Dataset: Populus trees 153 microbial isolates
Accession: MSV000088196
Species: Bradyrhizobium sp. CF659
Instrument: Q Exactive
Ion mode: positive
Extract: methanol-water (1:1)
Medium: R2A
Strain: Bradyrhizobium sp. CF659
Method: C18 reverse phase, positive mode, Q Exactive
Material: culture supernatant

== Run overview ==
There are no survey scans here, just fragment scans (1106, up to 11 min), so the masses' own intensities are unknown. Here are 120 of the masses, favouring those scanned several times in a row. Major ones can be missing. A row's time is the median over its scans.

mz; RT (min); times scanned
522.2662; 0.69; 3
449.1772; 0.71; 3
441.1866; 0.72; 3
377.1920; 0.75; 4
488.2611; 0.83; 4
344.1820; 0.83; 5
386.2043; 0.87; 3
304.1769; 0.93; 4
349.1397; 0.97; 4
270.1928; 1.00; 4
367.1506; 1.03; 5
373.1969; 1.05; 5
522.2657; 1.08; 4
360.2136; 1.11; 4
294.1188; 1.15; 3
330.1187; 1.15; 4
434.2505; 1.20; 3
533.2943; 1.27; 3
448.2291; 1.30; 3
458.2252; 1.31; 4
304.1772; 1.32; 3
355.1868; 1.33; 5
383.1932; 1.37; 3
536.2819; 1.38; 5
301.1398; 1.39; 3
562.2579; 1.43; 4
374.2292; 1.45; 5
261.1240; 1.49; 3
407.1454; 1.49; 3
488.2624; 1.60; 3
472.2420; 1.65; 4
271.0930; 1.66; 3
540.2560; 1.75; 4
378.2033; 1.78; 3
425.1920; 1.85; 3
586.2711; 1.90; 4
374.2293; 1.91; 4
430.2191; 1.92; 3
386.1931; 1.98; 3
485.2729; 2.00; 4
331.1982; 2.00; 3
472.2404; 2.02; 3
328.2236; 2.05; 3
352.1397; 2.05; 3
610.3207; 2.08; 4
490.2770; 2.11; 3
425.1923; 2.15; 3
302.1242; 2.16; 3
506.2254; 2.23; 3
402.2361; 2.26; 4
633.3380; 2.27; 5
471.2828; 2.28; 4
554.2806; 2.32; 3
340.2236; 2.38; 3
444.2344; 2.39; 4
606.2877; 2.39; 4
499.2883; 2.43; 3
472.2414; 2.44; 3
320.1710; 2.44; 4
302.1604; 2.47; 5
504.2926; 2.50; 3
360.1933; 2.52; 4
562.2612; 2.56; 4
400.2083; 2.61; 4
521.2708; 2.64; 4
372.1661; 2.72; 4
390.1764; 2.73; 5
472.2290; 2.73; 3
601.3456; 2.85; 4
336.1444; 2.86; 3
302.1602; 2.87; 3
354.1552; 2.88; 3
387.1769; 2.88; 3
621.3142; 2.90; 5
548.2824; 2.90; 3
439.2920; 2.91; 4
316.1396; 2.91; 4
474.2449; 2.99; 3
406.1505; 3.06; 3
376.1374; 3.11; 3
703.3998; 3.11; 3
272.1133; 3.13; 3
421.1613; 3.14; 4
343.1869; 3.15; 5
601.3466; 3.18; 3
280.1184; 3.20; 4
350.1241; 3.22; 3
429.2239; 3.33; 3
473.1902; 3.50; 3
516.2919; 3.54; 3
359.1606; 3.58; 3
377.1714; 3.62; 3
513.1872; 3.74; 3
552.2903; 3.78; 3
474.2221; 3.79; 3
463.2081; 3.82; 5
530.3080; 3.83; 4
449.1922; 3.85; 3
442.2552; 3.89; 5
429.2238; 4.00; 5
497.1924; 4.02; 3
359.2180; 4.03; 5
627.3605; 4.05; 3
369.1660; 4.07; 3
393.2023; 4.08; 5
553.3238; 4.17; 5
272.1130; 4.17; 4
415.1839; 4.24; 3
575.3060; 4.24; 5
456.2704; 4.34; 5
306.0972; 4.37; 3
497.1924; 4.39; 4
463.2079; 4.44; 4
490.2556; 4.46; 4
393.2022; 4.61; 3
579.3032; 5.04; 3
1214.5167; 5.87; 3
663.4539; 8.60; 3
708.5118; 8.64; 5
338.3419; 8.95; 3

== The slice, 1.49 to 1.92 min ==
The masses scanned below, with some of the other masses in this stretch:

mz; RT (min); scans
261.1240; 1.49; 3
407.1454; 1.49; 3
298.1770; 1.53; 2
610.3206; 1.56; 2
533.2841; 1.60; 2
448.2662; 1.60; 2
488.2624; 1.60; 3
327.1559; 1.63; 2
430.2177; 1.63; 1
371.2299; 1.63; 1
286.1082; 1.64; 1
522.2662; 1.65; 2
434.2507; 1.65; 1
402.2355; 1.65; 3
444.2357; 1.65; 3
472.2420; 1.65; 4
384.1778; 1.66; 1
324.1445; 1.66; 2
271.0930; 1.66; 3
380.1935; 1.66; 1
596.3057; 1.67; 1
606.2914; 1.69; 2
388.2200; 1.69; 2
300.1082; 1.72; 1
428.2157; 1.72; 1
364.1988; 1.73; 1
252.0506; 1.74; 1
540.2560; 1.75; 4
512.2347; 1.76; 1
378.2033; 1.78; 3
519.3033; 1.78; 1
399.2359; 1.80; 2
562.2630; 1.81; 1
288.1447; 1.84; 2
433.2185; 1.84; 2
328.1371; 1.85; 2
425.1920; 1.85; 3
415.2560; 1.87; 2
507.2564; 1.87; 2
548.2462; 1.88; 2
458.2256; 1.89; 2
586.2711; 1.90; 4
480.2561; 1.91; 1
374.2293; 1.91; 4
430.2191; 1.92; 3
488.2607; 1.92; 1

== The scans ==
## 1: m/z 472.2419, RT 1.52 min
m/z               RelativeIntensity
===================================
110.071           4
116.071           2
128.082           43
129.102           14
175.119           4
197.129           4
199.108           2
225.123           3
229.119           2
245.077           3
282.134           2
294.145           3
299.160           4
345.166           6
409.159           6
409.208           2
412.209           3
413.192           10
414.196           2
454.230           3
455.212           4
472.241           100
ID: Small ions: 128.082 C5H10N3O+, 116.071 C5H10NO2+, 110.071 C5H8N3+. Formula candidates: C20H34N5O8+, score 0.27.

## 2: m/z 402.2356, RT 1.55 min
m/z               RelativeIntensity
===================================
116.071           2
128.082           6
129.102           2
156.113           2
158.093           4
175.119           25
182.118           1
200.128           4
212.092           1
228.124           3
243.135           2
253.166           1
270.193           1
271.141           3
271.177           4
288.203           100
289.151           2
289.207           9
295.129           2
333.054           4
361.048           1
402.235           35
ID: Likely formula C17H31N5O6 ([M+H]+, ion C17H32N5O6+). This scan alone may not settle the call.
Peak assignments: 402.235 C17H32N5O6+ precursor | 288.203 C12H26N5O3+ | 271.177 C12H23N4O3+ | 175.119 C6H15N4O2+ | 158.093 C6H12N3O2+ | 128.082 C5H10N3O+

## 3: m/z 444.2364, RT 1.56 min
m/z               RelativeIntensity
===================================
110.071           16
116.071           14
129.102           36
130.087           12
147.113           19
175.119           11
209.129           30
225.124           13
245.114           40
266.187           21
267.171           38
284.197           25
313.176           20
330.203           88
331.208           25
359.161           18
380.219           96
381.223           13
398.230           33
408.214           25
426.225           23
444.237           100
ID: Likely formula C20H33N3O8 ([M+H]+, ion C20H34N3O8+).
Peak assignments: 444.237 C20H34N3O8+ precursor | 426.225 C20H32N3O7+ | 408.214 C20H30N3O6+ | 398.230 C19H32N3O6+ | 380.219 C19H30N3O5+ | 359.161 C19H23N2O5+ | 330.203 C15H28N3O5+ | 313.176 C15H25N2O5+ | 284.197 C14H26N3O3+ | 267.171 C14H23N2O3+ | 266.187 C14H24N3O2+ | 245.114 C10H17N2O5+ | 225.124 C11H17N2O3+ | 209.129 C11H17N2O2+ | 147.113 C6H15N2O2+ | 130.087 C6H12NO2+ | 116.071 C5H10NO2+ | 110.071 C5H8N3+

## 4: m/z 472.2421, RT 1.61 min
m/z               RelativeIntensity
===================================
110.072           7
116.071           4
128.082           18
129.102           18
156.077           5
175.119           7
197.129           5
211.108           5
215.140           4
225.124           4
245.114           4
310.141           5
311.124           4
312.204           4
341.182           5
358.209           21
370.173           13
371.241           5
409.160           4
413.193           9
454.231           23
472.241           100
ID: Tentative composition C20H34N5O8+. This scan alone may not settle the call.
Peak assignments: 472.241 C20H34N5O8+ precursor | 454.231 C20H32N5O7+ | 413.193 C19H29N2O8+ | 371.241 C18H33N3O5+• | 370.173 C15H24N5O6+ | 358.209 C15H28N5O5+ | 341.182 C15H25N4O5+ | 312.204 C14H26N5O3+ | 311.124 C14H19N2O6+ | 245.114 C10H17N2O5+ | 225.124 C11H17N2O3+ | 215.140 C10H19N2O3+ | 211.108 C10H15N2O3+ | 197.129 C10H17N2O2+ | 175.119 C6H15N4O2+ | 156.077 C6H10N3O2+ | 128.082 C5H10N3O+ | 116.071 C5H10NO2+ | 110.072 C5H8N3+

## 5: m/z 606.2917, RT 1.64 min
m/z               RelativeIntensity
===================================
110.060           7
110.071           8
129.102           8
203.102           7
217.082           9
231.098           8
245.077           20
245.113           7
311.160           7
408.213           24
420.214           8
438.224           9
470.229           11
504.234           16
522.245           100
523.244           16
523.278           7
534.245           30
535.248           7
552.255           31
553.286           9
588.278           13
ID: Small ions: 110.071 C5H8N3+, 110.060 C6H8NO+.

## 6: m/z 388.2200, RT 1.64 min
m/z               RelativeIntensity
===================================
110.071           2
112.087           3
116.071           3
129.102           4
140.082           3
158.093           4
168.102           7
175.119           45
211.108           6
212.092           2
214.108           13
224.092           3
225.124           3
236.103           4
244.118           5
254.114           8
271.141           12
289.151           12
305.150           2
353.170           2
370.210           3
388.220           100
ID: Likely formula C16H29N5O6 ([M+H]+, ion C16H30N5O6+). Likely class: Carboxylic acids and derivatives.
Peak assignments: 388.220 C16H30N5O6+ precursor | 370.210 C16H28N5O5+ | 289.151 C11H21N4O5+ | 271.141 C11H19N4O4+ | 254.114 C11H16N3O4+ | 244.118 C11H18NO5+ | 225.124 C11H17N2O3+ | 224.092 C11H14NO4+ | 214.108 C10H16NO4+ | 212.092 C10H14NO4+ | 211.108 C10H15N2O3+ | 175.119 C6H15N4O2+ | 168.102 C9H14NO2+ | 158.093 C6H12N3O2+ | 140.082 C6H10N3O+ | 116.071 C5H10NO2+ | 112.087 C5H10N3+ | 110.071 C5H8N3+

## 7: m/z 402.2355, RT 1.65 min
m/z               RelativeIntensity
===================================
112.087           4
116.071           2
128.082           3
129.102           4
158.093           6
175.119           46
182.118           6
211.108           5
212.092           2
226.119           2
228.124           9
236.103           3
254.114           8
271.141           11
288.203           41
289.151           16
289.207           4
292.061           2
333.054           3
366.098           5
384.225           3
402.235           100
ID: Likely formula C17H31N5O6 ([M+H]+, ion C17H32N5O6+).
Peak assignments: 402.235 C17H32N5O6+ precursor | 384.225 C17H30N5O5+ | 289.151 C11H21N4O5+ | 288.203 C12H26N5O3+ | 271.141 C11H19N4O4+ | 254.114 C11H16N3O4+ | 228.124 C11H18NO4+ | 226.119 C10H16N3O3+ | 212.092 C10H14NO4+ | 211.108 C10H15N2O3+ | 182.118 C10H16NO2+ | 175.119 C6H15N4O2+ | 158.093 C6H12N3O2+ | 128.082 C5H10N3O+ | 116.071 C5H10NO2+ | 112.087 C5H10N3+

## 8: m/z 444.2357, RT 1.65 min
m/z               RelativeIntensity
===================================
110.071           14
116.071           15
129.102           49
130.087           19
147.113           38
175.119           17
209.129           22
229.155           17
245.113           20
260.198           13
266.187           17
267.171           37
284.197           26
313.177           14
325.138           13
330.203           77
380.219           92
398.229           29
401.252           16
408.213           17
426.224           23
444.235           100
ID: Likely formula C20H33N3O8 ([M+H]+, ion C20H34N3O8+).
Peak assignments: 444.235 C20H34N3O8+ precursor | 426.224 C20H32N3O7+ | 408.213 C20H30N3O6+ | 398.229 C19H32N3O6+ | 380.219 C19H30N3O5+ | 330.203 C15H28N3O5+ | 313.177 C15H25N2O5+ | 284.197 C14H26N3O3+ | 267.171 C14H23N2O3+ | 266.187 C14H24N3O2+ | 260.198 C12H26N3O3+ | 245.113 C10H17N2O5+ | 229.155 C11H21N2O3+ | 209.129 C11H17N2O2+ | 147.113 C6H15N2O2+ | 130.087 C6H12NO2+ | 116.071 C5H10NO2+ | 110.071 C5H8N3+

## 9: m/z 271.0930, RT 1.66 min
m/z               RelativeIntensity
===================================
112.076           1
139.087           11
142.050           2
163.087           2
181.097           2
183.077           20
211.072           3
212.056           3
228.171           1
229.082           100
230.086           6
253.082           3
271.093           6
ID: Likely formula C11H14N2O6 ([M+H]+, ion C11H15N2O6+).
Peak assignments: 271.093 C11H15N2O6+ precursor | 229.082 C9H13N2O5+ | 183.077 C8H11N2O3+ | 139.087 C7H11N2O+

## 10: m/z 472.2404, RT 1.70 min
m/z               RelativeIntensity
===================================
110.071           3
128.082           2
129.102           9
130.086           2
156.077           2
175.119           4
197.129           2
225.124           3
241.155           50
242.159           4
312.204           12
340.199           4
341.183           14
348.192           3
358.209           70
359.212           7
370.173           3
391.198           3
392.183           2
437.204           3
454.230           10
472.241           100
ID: Tentative composition C20H34N5O8+. This scan alone may not settle the call.
Peak assignments: 472.241 C20H34N5O8+ precursor | 454.230 C20H32N5O7+ | 437.204 C20H29N4O7+ | 370.173 C15H24N5O6+ | 358.209 C15H28N5O5+ | 341.183 C15H25N4O5+ | 340.199 C15H26N5O4+ | 312.204 C14H26N5O3+ | 241.155 C12H21N2O3+ | 175.119 C6H15N4O2+ | 110.071 C5H8N3+

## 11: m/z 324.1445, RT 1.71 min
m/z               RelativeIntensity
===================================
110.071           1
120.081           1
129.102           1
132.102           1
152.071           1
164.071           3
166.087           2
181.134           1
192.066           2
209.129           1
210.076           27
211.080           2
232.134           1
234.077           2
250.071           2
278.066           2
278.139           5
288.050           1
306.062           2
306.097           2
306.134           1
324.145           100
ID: Tentative composition C16H22NO6+. This ion alone may not settle the call.
Peak assignments: 324.145 C16H22NO6+ precursor | 278.139 C15H20NO4+ | 250.071 C12H12NO5+ | 234.077 C12H12NO4+ | 232.134 C14H18NO2+ | 210.076 C10H12NO4+ | 192.066 C10H10NO3+ | 166.087 C9H12NO2+ | 164.071 C9H10NO2+ | 152.071 C8H10NO2+ | 132.102 C6H14NO2+

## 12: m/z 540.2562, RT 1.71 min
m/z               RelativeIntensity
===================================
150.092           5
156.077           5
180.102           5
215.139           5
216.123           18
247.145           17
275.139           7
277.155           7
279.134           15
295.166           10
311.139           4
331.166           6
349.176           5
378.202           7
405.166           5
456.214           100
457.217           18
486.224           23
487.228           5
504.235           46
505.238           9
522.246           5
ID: Tentative composition C25H38N3O10+.
Peak assignments: 522.246 C25H36N3O9+ | 504.235 C25H34N3O8+ | 486.224 C25H32N3O7+ | 456.214 C24H30N3O6+ | 405.166 C20H25N2O7+ | 378.202 C19H28N3O5+ | 349.176 C18H25N2O5+ | 331.166 C18H23N2O4+ | 295.166 C15H23N2O4+ | 279.134 C14H19N2O4+ | 277.155 C15H21N2O3+ | 275.139 C15H19N2O3+ | 247.145 C14H19N2O2+ | 216.123 C10H18NO4+ | 215.139 C10H19N2O3+ | 180.102 C10H14NO2+ | 156.077 C6H10N3O2+ | 150.092 C9H12NO+

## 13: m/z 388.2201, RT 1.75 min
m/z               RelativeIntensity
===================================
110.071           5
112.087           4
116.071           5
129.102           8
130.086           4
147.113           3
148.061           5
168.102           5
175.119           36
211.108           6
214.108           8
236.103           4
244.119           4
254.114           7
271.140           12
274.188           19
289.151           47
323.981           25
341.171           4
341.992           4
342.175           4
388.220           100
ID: Likely formula C16H29N5O6 ([M+H]+, ion C16H30N5O6+).
Peak assignments: 388.220 C16H30N5O6+ precursor | 289.151 C11H21N4O5+ | 274.188 C11H24N5O3+ | 271.140 C11H19N4O4+ | 254.114 C11H16N3O4+ | 244.119 C11H18NO5+ | 214.108 C10H16NO4+ | 211.108 C10H15N2O3+ | 175.119 C6H15N4O2+ | 168.102 C9H14NO2+ | 148.061 C5H10NO4+ | 147.113 C6H15N2O2+ | 130.086 C6H12NO2+ | 116.071 C5H10NO2+ | 112.087 C5H10N3+ | 110.071 C5H8N3+

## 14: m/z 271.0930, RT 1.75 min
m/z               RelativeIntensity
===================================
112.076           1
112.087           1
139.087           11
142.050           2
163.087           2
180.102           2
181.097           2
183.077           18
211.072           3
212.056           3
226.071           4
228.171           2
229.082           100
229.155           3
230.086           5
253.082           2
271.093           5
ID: Likely formula C11H14N2O6 ([M+H]+, ion C11H15N2O6+). Likely class: Carboxylic acids and derivatives.
Peak assignments: 271.093 C11H15N2O6+ precursor | 229.082 C9H13N2O5+ | 183.077 C8H11N2O3+ | 139.087 C7H11N2O+

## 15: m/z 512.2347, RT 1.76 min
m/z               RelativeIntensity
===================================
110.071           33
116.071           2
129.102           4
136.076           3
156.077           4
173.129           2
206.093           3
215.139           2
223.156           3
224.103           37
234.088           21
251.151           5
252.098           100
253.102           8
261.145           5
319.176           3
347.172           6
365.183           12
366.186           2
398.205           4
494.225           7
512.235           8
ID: Likely formula C22H33N5O9 ([M+H]+, ion C22H34N5O9+).
Peak assignments: 512.235 C22H34N5O9+ precursor | 494.225 C22H32N5O8+ | 365.183 C17H25N4O5+ | 261.145 C11H21N2O5+ | 252.098 C11H14N3O4+ | 251.151 C12H19N4O2+ | 234.088 C11H12N3O3+ | 224.103 C10H14N3O3+ | 156.077 C6H10N3O2+ | 110.071 C5H8N3+

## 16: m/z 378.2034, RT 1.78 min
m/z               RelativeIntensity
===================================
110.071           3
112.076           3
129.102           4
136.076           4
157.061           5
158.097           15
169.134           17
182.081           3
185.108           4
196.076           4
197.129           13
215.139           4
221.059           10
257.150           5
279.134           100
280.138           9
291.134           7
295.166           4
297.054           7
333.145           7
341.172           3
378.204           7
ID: Tentatively Val-Pro-Tyr, CC(C)C(N)C(=O)N1CCCC1C(=O)NC(Cc1ccc(O)cc1)C(=O)O or a related isomer (C19H27N3O5, [M+H]+). Likely class: Carboxylic acids and derivatives.
Peak assignments: 378.204 C19H28N3O5+ precursor | 333.145 C17H21N2O5+ | 291.134 C15H19N2O4+ | 279.134 C14H19N2O4+ | 257.150 C12H21N2O4+ | 197.129 C10H17N2O2+ | 169.134 C9H17N2O+ | 158.097 C11H12N+ | 157.061 C6H9N2O3+ | 136.076 C8H10NO+

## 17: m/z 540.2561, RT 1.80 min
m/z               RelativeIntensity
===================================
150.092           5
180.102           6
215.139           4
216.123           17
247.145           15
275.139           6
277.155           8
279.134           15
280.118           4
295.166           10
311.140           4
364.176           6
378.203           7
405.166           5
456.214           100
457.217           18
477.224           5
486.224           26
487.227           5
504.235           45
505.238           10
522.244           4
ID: Tentative composition C25H38N3O10+.
Peak assignments: 522.244 C25H36N3O9+ | 504.235 C25H34N3O8+ | 486.224 C25H32N3O7+ | 477.224 C24H33N2O8+ | 456.214 C24H30N3O6+ | 405.166 C20H25N2O7+ | 378.203 C19H28N3O5+ | 364.176 C19H26NO6+ | 295.166 C15H23N2O4+ | 279.134 C14H19N2O4+ | 277.155 C15H21N2O3+ | 275.139 C15H19N2O3+ | 247.145 C14H19N2O2+ | 216.123 C10H18NO4+ | 215.139 C10H19N2O3+ | 180.102 C10H14NO2+ | 150.092 C9H12NO+

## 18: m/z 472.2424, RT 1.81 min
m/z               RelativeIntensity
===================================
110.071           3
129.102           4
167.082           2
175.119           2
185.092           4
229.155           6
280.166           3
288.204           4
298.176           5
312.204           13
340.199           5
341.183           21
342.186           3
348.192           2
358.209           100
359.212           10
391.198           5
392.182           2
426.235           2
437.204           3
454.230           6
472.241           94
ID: Tentative composition C20H34N5O8+. This scan alone may not settle the call.
Peak assignments: 472.241 C20H34N5O8+ precursor | 454.230 C20H32N5O7+ | 391.198 C19H27N4O5+ | 358.209 C15H28N5O5+ | 341.183 C15H25N4O5+ | 340.199 C15H26N5O4+ | 312.204 C14H26N5O3+ | 298.176 C14H24N3O4+ | 229.155 C11H21N2O3+

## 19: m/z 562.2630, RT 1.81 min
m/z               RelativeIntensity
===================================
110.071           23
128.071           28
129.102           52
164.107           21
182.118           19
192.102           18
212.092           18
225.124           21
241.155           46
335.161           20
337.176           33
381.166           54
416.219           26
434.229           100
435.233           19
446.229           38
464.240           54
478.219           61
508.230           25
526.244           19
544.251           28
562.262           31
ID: Precursor loses H2O to 544.251. Small ions: 164.107 C10H14NO+, 128.071 C6H10NO2+, 110.071 C5H8N3+. Formula candidates: C24H40N3O12+, score 0.20.

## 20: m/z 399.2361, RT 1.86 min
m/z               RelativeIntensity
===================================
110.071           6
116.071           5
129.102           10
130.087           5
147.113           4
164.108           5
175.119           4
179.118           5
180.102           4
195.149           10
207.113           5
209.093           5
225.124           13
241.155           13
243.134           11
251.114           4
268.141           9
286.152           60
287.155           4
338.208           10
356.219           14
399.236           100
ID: Tentative composition C17H31N6O5+.
Peak assignments: 399.236 C17H31N6O5+ precursor | 286.152 C11H20N5O4+ | 268.141 C11H18N5O3+ | 251.114 C11H15N4O3+ | 243.134 C11H19N2O4+ | 241.155 C12H21N2O3+ | 225.124 C11H17N2O3+ | 209.093 C10H13N2O3+ | 207.113 C11H15N2O2+ | 195.149 C11H19N2O+ | 180.102 C10H14NO2+ | 179.118 C10H15N2O+ | 175.119 C6H15N4O2+ | 164.108 C10H14NO+ | 147.113 C6H15N2O2+ | 130.087 C6H12NO2+ | 116.071 C5H10NO2+ | 110.071 C5H8N3+

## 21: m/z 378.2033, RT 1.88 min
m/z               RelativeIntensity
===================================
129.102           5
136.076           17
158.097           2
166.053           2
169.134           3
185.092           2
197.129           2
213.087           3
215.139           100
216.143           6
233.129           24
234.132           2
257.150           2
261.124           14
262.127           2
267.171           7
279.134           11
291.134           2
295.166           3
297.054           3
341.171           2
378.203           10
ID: Likely Tyr-Pro-Val, CC(C)C(NC(=O)C1CCCN1C(=O)C(N)Cc1ccc(O)cc1)C(=O)O or a close isomer (C19H27N3O5, [M+H]+).
Peak assignments: 378.203 C19H28N3O5+ precursor | 279.134 C14H19N2O4+ | 267.171 C14H23N2O3+ | 261.124 C14H17N2O3+ | 233.129 C13H17N2O2+ | 215.139 C10H19N2O3+ | 136.076 C8H10NO+

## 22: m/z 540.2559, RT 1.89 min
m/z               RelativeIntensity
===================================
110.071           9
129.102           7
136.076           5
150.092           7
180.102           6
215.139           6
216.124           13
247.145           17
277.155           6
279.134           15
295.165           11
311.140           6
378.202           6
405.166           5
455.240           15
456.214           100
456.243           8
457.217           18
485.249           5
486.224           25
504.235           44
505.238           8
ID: Tentative composition C25H38N3O10+.
Peak assignments: 504.235 C25H34N3O8+ | 486.224 C25H32N3O7+ | 485.249 C23H37N2O9+ | 456.214 C24H30N3O6+ | 455.240 C22H35N2O8+ | 405.166 C20H25N2O7+ | 378.202 C19H28N3O5+ | 295.165 C15H23N2O4+ | 279.134 C14H19N2O4+ | 277.155 C15H21N2O3+ | 247.145 C14H19N2O2+ | 216.124 C10H18NO4+ | 215.139 C10H19N2O3+ | 180.102 C10H14NO2+ | 150.092 C9H12NO+ | 136.076 C8H10NO+ | 110.071 C5H8N3+

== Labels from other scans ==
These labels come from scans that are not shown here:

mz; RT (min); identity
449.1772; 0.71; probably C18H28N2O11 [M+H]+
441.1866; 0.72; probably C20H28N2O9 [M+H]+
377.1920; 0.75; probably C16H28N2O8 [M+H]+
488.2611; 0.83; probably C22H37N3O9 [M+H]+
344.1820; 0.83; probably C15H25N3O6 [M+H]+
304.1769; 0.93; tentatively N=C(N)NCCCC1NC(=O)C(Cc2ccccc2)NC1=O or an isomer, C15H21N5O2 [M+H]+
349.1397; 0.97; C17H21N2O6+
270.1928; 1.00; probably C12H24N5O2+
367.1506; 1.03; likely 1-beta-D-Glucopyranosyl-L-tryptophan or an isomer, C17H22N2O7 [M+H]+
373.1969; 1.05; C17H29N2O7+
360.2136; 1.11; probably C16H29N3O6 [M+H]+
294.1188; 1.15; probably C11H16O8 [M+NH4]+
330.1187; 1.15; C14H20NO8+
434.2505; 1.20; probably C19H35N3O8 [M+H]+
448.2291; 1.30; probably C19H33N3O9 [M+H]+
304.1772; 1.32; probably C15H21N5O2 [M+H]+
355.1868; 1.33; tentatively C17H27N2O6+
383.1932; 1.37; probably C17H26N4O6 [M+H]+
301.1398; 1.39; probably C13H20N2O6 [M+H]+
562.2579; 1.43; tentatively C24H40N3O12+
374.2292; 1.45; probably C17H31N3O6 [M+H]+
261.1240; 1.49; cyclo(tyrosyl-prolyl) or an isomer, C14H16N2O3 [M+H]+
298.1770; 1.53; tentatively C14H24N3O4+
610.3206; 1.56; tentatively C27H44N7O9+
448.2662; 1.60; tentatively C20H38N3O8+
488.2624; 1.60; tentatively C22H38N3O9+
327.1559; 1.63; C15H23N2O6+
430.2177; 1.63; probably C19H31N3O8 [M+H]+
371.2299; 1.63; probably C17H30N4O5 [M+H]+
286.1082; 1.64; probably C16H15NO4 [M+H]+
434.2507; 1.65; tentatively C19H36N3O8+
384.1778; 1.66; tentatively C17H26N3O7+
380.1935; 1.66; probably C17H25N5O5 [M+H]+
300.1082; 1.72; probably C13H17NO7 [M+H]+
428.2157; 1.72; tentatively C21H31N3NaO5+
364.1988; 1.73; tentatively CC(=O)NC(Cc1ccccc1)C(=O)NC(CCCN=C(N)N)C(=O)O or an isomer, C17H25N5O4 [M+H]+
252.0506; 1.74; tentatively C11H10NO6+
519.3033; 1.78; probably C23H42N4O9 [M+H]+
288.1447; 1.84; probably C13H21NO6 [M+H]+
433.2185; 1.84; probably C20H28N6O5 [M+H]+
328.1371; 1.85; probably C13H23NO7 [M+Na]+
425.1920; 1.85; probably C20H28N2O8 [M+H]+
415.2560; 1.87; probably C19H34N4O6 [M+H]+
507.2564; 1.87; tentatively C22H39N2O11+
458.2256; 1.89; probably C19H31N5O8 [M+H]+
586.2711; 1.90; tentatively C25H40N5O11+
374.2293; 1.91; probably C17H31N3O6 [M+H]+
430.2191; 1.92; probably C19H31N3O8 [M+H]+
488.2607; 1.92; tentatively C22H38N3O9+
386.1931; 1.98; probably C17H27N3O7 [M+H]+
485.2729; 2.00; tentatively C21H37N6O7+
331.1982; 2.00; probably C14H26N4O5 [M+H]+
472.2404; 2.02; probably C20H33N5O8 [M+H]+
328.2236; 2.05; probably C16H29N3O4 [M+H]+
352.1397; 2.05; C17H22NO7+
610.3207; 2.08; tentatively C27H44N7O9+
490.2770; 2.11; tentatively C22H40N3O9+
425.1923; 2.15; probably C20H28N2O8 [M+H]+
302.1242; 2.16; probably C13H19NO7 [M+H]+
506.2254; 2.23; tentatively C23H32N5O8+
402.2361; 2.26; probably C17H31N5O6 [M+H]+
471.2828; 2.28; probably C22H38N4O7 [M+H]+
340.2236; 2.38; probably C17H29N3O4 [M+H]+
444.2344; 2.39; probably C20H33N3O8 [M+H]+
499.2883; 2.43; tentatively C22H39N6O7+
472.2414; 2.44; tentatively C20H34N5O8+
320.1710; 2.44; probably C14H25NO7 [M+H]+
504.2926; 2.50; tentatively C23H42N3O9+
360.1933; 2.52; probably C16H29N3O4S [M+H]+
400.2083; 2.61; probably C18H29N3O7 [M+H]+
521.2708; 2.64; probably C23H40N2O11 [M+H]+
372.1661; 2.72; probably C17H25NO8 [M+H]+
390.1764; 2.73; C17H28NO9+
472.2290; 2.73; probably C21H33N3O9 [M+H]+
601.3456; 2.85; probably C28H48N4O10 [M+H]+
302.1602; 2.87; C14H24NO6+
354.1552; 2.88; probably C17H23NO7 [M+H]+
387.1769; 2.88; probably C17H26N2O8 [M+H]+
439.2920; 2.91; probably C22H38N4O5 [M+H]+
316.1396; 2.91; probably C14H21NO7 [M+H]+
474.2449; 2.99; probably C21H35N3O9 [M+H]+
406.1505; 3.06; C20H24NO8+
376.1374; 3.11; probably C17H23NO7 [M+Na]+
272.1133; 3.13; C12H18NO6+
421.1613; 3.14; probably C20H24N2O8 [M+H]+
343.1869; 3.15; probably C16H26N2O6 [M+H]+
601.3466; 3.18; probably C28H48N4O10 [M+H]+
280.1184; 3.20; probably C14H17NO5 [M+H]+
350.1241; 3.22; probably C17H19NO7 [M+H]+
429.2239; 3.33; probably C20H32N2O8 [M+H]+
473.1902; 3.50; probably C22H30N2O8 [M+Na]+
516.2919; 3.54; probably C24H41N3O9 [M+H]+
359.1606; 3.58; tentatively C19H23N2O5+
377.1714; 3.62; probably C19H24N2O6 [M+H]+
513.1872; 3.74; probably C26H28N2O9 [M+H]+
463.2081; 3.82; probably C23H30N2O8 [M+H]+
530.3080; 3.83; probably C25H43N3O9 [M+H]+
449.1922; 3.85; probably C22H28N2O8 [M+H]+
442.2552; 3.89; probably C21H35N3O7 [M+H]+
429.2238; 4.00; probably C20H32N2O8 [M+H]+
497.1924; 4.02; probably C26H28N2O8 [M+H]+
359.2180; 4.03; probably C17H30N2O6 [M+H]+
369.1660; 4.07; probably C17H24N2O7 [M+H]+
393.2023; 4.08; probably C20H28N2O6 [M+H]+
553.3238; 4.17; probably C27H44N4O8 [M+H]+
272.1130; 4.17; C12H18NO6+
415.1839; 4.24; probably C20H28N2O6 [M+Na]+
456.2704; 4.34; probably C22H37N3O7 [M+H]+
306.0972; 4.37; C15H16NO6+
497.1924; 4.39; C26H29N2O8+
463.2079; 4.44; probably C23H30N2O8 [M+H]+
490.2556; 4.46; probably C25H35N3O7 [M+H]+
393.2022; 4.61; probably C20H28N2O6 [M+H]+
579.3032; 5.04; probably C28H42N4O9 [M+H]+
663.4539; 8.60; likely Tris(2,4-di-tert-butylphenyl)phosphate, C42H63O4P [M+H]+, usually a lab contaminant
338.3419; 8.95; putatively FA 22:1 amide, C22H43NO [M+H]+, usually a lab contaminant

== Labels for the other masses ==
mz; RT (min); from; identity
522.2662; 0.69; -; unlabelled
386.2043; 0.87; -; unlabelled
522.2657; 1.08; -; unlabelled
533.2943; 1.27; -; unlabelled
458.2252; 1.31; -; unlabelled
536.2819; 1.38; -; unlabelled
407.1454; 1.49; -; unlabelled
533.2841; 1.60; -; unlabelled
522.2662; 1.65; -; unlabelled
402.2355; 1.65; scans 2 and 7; probably C17H31N5O6 [M+H]+
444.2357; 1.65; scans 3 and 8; probably C20H33N3O8 [M+H]+
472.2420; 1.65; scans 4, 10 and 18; tentatively C20H34N5O8+
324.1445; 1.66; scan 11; tentatively C16H22NO6+
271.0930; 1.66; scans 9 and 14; probably C11H14N2O6 [M+H]+
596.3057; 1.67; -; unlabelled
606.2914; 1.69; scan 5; unlabelled
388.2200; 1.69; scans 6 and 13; probably C16H29N5O6 [M+H]+
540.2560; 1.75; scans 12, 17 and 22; tentatively C25H38N3O10+
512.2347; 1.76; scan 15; probably C22H33N5O9 [M+H]+
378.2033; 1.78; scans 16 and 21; likely Tyr-Pro-Val or an isomer, C19H27N3O5 [M+H]+
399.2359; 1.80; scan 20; tentatively C17H31N6O5+
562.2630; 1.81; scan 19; unlabelled
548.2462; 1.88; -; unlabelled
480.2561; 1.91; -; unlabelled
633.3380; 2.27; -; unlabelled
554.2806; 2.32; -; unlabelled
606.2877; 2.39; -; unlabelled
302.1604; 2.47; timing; probably [M+H-H2O]+ of the molecule that gives 320.1710 (C14H25NO7)
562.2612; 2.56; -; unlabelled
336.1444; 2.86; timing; probably [M+H-H2O]+ of the molecule that gives 354.1552 (C17H23NO7)
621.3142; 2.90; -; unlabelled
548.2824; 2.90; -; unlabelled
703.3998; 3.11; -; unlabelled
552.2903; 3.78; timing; probably [M+Na]+ of the molecule that gives 530.3080 (C25H43N3O9)
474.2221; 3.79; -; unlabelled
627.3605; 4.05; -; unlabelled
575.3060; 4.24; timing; probably [M+Na]+ of the molecule that gives 553.3238 (C27H44N4O8)
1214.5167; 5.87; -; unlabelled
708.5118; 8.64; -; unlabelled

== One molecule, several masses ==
- At 2.44 min, 2 masses probably come from one molecule, C14H25NO7: 320.1710 [M+H]+ and 302.1604 [M+H-H2O]+.
- At 2.88 min, 2 masses probably come from one molecule, C17H23NO7: 354.1552 [M+H]+ and 336.1444 [M+H-H2O]+.
- At 3.83 min, 2 masses probably come from one molecule, C25H43N3O9: 530.3080 [M+H]+ and 552.2903 [M+Na]+.
- At 4.17 min, 2 masses probably come from one molecule, C27H44N4O8: 553.3238 [M+H]+ and 575.3060 [M+Na]+.